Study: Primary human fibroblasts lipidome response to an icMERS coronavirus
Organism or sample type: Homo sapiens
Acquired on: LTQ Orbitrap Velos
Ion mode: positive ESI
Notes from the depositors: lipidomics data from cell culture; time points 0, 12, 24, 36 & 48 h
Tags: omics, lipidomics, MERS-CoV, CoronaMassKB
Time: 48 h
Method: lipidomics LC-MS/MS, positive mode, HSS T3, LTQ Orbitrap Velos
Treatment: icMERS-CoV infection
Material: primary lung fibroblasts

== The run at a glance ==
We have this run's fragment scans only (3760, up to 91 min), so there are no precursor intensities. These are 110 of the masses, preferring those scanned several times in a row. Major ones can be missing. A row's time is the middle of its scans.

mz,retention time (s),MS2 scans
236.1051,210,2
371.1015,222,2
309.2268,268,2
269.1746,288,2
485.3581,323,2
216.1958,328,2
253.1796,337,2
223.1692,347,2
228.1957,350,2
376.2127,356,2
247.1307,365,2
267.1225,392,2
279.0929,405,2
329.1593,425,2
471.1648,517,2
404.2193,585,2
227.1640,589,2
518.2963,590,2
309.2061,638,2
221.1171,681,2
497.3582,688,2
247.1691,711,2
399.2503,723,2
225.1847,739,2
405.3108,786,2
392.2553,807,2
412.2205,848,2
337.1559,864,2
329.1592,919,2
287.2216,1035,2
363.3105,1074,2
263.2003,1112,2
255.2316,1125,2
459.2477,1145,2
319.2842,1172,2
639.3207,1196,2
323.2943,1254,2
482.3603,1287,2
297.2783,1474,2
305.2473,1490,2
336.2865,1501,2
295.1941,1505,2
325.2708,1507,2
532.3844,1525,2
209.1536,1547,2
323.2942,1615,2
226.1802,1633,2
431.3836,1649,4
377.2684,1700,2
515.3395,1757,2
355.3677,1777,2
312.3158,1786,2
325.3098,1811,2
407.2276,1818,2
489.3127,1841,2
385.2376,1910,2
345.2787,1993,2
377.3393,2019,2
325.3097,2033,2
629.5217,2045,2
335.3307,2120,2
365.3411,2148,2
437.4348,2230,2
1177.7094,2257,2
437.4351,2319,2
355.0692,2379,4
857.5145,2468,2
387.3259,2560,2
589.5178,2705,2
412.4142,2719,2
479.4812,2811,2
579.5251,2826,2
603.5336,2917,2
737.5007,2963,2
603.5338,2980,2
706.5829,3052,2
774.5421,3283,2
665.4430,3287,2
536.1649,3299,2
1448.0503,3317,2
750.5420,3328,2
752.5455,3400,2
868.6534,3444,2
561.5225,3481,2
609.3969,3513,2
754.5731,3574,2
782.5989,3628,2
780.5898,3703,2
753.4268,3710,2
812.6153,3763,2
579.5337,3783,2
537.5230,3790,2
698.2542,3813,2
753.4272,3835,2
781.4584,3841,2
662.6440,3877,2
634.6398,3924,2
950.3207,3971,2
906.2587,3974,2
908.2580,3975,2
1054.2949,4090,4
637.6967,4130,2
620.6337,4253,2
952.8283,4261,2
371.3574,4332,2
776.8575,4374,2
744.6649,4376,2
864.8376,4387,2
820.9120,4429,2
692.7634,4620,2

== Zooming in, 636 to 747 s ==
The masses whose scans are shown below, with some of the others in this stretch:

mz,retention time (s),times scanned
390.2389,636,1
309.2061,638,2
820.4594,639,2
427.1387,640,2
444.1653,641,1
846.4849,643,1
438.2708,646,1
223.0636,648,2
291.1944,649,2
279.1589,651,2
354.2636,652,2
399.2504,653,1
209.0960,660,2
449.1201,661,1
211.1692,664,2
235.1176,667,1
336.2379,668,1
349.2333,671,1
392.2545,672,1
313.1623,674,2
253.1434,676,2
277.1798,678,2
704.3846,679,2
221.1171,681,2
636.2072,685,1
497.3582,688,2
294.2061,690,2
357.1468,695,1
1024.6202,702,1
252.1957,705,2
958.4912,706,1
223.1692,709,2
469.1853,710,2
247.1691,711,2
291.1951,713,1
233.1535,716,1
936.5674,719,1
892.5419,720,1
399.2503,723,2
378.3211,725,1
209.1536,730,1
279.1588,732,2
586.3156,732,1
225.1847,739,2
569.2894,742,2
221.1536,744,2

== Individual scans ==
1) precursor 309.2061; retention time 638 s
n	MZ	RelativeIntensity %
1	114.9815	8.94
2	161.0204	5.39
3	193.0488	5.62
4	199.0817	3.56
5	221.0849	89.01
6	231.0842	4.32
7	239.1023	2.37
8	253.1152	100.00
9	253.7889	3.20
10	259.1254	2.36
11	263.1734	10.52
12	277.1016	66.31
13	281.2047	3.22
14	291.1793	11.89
Composition C18H29O4+; not identified further. A better scan would help confirm this. Some main peaks are unassigned, so the spectrum may be mixed.

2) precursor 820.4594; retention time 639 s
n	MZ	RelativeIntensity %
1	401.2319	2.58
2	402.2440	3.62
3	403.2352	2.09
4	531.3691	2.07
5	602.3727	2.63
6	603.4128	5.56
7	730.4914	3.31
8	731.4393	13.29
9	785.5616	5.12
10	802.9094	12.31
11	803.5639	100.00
Ion formula probably C40H68NO16+. What was isolated is the M+2 isotope of that ion.

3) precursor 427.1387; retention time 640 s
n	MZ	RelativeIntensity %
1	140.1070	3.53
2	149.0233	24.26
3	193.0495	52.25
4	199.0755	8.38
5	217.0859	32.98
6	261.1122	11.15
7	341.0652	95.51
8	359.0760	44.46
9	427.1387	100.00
Likely formula C23H22O8 ([M+H]+, ion C23H23O8+).
Annotated peaks:
- 149.0233 C8H5O3+
- 193.0495 C10H9O4+
- 199.0755 C13H11O2+
- 217.0859 C13H13O3+
- 261.1122 C15H17O4+ loss of C8H6O4
- 341.0652 C18H13O7+ loss of C5H10O
- 359.0760 C18H15O8+ loss of C5H8
- 427.1387 C23H23O8+ (precursor)

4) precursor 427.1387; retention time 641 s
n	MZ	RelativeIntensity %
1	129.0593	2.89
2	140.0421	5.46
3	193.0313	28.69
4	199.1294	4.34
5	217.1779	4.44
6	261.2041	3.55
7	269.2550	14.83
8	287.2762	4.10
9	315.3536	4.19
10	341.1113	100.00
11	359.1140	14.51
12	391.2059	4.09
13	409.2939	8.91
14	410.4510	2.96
Ion formula probably C23H23O8+. A better scan would help confirm this. Some main peaks are unassigned, so the spectrum may be mixed.

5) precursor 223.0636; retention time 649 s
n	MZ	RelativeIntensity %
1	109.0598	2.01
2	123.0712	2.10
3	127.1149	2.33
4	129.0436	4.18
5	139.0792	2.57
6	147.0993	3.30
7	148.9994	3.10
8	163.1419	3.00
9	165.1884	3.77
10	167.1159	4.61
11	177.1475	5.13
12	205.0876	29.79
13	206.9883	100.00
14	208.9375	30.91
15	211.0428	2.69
Likely siloxane background ion. A better scan would help confirm this.

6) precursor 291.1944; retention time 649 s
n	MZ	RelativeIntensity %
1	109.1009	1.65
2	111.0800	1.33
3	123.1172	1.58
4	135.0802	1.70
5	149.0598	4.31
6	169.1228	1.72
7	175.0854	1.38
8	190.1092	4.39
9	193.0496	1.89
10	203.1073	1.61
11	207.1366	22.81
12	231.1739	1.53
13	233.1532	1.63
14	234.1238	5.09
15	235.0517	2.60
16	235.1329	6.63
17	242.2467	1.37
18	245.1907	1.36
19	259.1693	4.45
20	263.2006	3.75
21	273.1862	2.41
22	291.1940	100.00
Ion formula probably C18H27O3+. A better scan would help confirm this.

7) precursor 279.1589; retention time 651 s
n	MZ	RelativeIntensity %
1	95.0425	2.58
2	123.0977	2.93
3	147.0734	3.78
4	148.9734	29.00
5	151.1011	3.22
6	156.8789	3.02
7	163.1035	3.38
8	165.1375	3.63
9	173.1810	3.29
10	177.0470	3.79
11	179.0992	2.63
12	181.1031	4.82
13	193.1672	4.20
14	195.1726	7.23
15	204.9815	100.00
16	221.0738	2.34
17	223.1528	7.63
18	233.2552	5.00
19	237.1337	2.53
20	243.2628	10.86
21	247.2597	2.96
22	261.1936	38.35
Composition C16H23O4+; not identified further. A better scan would help confirm this. Some main peaks are unassigned, so the spectrum may be mixed.

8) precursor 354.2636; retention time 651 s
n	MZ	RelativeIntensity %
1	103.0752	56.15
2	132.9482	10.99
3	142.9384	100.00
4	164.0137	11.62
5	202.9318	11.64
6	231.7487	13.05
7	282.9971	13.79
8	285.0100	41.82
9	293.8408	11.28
Ion formula probably C20H36NO4+. Some main peaks are unassigned, so the spectrum may be mixed.

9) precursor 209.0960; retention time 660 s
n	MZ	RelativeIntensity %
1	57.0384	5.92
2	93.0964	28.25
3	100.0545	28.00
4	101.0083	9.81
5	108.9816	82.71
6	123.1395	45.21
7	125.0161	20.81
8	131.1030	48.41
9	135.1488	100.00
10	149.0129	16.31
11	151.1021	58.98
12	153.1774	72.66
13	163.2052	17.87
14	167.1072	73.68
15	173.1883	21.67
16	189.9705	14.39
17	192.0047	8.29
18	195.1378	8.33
Composition C15H13O+; not identified further. A better scan would help confirm this. Some main peaks are unassigned, so the spectrum may be mixed.

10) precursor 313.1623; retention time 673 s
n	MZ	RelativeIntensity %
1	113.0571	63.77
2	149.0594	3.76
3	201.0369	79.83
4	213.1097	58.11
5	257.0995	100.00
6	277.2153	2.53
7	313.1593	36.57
Likely formula C14H26O6 ([M+Na]+, ion C14H26NaO6+).
Annotated peaks:
- 113.0571 C4H10NaO2+
- 201.0369 C6H10NaO6+ loss of C8H16
- 213.1097 C9H18NaO4+ loss of C5H8O2
- 257.0995 C10H18NaO6+ loss of C4H8
- 313.1593 C14H26NaO6+ (precursor)
Chance of each structure for C14H26O6 [M+Na]+:
- 14% CC(C)(C)OC(=O)OCCCCOC(=O)OC(C)(C)C (in silico)
- 86% none of these

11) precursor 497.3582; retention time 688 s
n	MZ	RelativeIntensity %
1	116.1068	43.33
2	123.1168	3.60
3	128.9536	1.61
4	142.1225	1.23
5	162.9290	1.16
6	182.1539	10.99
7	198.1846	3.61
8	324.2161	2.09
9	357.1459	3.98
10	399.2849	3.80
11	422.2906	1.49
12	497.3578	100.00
Formula candidates: C27H49N2O6+ 0.72. Under C27H49N2O6+: peaks explained: 399.2849 C21H39N2O5+, 324.2161 C18H30NO4+, 198.1846 C12H24NO+, 182.1539 C11H20NO+, 123.1168 C9H15+, 116.1068 C6H14NO+. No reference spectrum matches.

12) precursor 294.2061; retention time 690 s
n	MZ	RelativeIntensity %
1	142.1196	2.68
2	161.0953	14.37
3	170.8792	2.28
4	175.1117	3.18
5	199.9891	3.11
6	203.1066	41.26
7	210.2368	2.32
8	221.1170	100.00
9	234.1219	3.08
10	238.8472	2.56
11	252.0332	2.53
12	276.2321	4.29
Likely formula C17H24O3 ([M+NH4]+, ion C17H28NO3+). Likely class: Benzene and substituted derivatives.
Annotated peaks:
- 161.0953 C11H13O+ loss of C6H15NO2
- 221.1170 C13H17O3+ loss of C4H11N

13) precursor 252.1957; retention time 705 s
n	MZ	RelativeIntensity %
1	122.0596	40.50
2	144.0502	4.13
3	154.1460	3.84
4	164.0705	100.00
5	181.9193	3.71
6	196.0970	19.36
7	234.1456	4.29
Composition C15H26NO2+; not identified further. A better scan would help confirm this.

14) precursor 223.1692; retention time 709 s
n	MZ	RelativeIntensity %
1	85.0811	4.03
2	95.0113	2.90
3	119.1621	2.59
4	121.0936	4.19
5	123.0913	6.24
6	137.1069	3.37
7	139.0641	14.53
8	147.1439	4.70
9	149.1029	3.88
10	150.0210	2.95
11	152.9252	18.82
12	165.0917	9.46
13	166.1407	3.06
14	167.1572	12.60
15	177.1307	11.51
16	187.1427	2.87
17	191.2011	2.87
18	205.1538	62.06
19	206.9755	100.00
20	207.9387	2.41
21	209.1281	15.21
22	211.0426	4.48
Ion formula probably C14H23O2+. A better scan would help confirm this. Some main peaks are unassigned, so the spectrum may be mixed.

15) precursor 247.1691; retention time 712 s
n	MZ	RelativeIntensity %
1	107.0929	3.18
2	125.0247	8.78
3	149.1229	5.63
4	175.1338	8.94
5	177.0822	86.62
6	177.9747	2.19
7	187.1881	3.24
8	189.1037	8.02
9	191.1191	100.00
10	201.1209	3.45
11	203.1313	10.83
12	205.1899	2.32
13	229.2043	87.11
Composition C16H23O2+; not identified further. A better scan would help confirm this. Some main peaks are unassigned, so the spectrum may be mixed.

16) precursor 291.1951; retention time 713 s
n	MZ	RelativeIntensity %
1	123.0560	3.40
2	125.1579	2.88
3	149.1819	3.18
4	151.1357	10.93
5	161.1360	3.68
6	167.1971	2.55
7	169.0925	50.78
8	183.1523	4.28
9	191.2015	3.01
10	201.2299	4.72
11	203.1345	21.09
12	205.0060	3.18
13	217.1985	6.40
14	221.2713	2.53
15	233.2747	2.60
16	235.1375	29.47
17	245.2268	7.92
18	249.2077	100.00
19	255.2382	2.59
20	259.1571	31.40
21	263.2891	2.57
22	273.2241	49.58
Composition C18H27O3+; not identified further. A better scan would help confirm this. Some main peaks are unassigned, so the spectrum may be mixed.

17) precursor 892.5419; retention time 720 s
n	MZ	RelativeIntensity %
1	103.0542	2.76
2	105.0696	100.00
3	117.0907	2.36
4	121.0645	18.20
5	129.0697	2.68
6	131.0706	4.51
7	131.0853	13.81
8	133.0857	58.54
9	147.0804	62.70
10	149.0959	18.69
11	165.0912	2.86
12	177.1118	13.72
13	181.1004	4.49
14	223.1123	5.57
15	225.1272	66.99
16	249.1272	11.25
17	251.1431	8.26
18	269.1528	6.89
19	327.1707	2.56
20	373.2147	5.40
Ion formula probably C48H78NO14+.
Annotated peaks:
- 105.0696 C8H9+
- 121.0645 C8H9O+
- 131.0706 C6H11O3+
- 131.0853 C10H11+
- 147.0804 C10H11O+
- 149.0959 C10H13O+
- 181.1004 C14H13+
- 223.1123 C16H15O+
- 225.1272 C16H17O+
- 249.1272 C18H17O+
- 251.1431 C18H19O+
- 269.1528 C18H21O2+
- 373.2147 C26H29O2+
Chance of each structure for C48H74O14 [M+NH4]+:
- 23% CC(c1ccccc1)c1ccc(OCCOCCOCCOCCOCCOCCOCCOCCOCCOCCOCCOCCOCCO)c(C(C)c2ccccc2)c1
- 77% none of these

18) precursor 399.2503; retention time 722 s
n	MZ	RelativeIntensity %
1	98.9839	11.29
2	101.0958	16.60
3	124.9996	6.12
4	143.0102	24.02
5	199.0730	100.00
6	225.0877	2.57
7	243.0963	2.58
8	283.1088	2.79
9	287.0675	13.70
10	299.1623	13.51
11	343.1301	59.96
[M+H]+ of C18H39O7P, probably Tri(butoxyethyl)phosphate, CCCCOCCOP(=O)(OCCOCCCC)OCCOCCCC.
Annotated peaks:
- 98.9839 H4O4P+
- 101.0958 C6H13O+ from *CCOCCCC
- 124.9996 C2H6O4P+
- 143.0102 C2H8O5P+
- 199.0730 C6H16O5P+
- 299.1623 C12H28O6P+ from *OP(=O)(OCCOCCCC)OCCOCCCC
Chance of each structure for C18H39O7P [M+H]+:
- 87% Tri(butoxyethyl)phosphate, CCCCOCCOP(=O)(OCCOCCCC)OCCOCCCC
- 13% none of these

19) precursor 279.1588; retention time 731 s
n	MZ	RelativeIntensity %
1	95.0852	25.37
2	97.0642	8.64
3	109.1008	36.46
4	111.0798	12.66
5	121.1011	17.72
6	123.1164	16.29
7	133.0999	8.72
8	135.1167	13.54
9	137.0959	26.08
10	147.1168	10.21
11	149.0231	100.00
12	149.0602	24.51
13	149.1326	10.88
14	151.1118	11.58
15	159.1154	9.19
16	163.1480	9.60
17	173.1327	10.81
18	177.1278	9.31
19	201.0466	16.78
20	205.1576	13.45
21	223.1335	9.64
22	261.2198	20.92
Likely formula C16H22O4 ([M+H]+, ion C16H23O4+). Likely class: Benzene and substituted derivatives.
Annotated peaks:
- 95.0852 C7H11+ loss of C9H12O4
- 97.0642 C6H9O+ loss of C10H14O3
- 109.1008 C8H13+ loss of C8H10O4
- 111.0798 C7H11O+ loss of C9H12O3
- 121.1011 C9H13+ loss of C7H10O4
- 123.1164 C9H15+ loss of C7H8O4
- 135.1167 C10H15+ loss of C6H8O4
- 137.0959 C9H13O+ loss of C7H10O3
- 147.1168 C11H15+ loss of C5H8O4
- 149.0231 C8H5O3+ loss of C8H18O
- 149.0602 C9H9O2+ loss of C7H14O2
- 149.1326 C11H17+ loss of C5H6O4
- 151.1118 C10H15O+ loss of C6H8O3
- 163.1480 C12H19+ loss of C4H4O4
- 173.1327 C13H17+ loss of C3H6O4
- 177.1278 C12H17O+ loss of C4H6O3
- 205.1576 C14H21O+ loss of C2H2O3
- 223.1335 C13H19O3+ loss of C3H4O
Chance of each structure for C16H22O4 [M+H]+:
- 20% Dibutyl phthalate, CCCCOC(=O)c1ccccc1C(=O)OCCCC
- 9% Diisobutyl phthalate, CC(C)COC(=O)c1ccccc1C(=O)OCC(C)C
- 5% Octyl hydrogen phthalate, CCCCCCCCOC(=O)c1ccccc1C(=O)O
- 4% Di-tert-butyl phthalate, CC(C)(C)OC(=O)c1ccccc1C(=O)OC(C)(C)C
- 4% MEHP, CCCCC(CC)COC(=O)c1ccccc1C(=O)O
- 58% none of these

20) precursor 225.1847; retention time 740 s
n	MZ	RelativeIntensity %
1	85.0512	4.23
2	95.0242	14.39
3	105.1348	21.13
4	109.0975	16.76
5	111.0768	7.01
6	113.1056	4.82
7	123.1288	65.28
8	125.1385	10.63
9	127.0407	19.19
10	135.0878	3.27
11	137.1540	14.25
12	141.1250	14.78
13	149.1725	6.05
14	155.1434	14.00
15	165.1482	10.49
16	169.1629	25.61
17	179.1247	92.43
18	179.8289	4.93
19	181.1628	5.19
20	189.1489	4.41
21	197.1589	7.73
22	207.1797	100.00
Composition C14H25O2+; not identified further. A better scan would help confirm this. Some main peaks are unassigned, so the spectrum may be mixed.

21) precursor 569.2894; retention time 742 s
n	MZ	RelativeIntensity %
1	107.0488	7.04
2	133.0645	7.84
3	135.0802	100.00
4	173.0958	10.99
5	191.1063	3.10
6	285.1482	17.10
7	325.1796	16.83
[M+H]+ of C36H40O6; a weak lead is CC(C)(c1ccc(O)cc1)c1ccc(OCC(O)COc2ccc(C(C)(C)c3ccc(OCC4CO4)cc3)cc2)cc1 or something close to it. Likely class: Benzene and substituted derivatives.
Annotated peaks:
- 107.0488 C7H7O+
- 133.0645 C9H9O+
- 135.0802 C9H11O+
- 173.0958 C12H13O+
- 285.1482 C18H21O3+
- 325.1796 C21H25O3+

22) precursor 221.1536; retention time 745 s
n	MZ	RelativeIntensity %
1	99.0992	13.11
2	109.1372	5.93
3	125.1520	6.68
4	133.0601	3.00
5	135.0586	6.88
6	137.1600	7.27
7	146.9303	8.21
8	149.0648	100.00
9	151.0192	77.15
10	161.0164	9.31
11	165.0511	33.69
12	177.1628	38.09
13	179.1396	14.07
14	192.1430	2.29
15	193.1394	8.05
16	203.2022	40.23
Composition C14H21O2+; not identified further. A better scan would help confirm this. Some main peaks are unassigned, so the spectrum may be mixed.

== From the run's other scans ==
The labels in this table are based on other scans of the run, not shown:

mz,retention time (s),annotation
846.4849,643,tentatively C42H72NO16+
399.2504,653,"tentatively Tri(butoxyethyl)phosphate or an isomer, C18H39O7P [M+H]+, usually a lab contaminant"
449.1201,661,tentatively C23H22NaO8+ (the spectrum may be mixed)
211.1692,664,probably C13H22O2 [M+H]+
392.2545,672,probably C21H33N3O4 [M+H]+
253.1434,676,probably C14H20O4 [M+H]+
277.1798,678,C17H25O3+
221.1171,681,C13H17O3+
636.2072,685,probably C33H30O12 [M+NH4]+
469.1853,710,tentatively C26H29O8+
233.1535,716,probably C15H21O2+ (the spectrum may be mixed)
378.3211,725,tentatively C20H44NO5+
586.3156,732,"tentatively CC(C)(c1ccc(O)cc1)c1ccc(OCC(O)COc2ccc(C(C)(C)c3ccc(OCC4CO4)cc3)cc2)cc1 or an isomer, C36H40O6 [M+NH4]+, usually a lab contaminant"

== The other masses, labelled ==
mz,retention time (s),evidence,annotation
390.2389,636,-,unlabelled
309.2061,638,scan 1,probably C18H29O4+ (the spectrum may be mixed)
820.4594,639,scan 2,perhaps an isotope peak of C40H68NO16+
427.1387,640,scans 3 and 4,probably C23H22O8 [M+H]+
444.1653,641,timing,probably [M+NH4]+ of the molecule that gives 427.1387 (C23H22O8)
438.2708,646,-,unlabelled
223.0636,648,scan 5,probably a siloxane background ion
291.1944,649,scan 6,tentatively C18H27O3+
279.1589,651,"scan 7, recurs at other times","probably C16H23O4+ (the spectrum may be mixed) (perhaps background, or a peak's tail)"
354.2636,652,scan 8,tentatively C20H36NO4+ (the spectrum may be mixed)
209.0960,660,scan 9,probably C15H13O+ (the spectrum may be mixed)
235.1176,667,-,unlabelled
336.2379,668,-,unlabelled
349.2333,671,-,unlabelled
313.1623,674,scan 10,probably C14H26O6 [M+Na]+
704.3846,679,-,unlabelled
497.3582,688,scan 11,unlabelled
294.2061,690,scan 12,probably C17H24O3 [M+NH4]+
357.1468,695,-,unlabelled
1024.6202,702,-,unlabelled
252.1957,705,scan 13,probably C15H26NO2+
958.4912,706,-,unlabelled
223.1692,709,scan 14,tentatively C14H23O2+ (the spectrum may be mixed)
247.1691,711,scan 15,probably C16H23O2+ (the spectrum may be mixed)
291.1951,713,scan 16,probably C18H27O3+ (the spectrum may be mixed)
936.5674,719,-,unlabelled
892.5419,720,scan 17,tentatively C48H78NO14+
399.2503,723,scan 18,"likely Tri(butoxyethyl)phosphate, C18H39O7P [M+H]+, usually a lab contaminant"
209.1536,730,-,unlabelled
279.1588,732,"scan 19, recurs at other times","probably C16H22O4 [M+H]+ (perhaps background, or a peak's tail)"
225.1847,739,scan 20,probably C14H25O2+ (the spectrum may be mixed)
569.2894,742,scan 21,"tentatively CC(C)(c1ccc(O)cc1)c1ccc(OCC(O)COc2ccc(C(C)(C)c3ccc(OCC4CO4)cc3)cc2)cc1 or an isomer, C36H40O6 [M+H]+, usually a lab contaminant"
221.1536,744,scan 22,probably C14H21O2+ (the spectrum may be mixed)

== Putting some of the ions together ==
- At 640 s, 2 masses probably come from one molecule, C23H22O8: 427.1387 [M+H]+ and 444.1653 [M+NH4]+.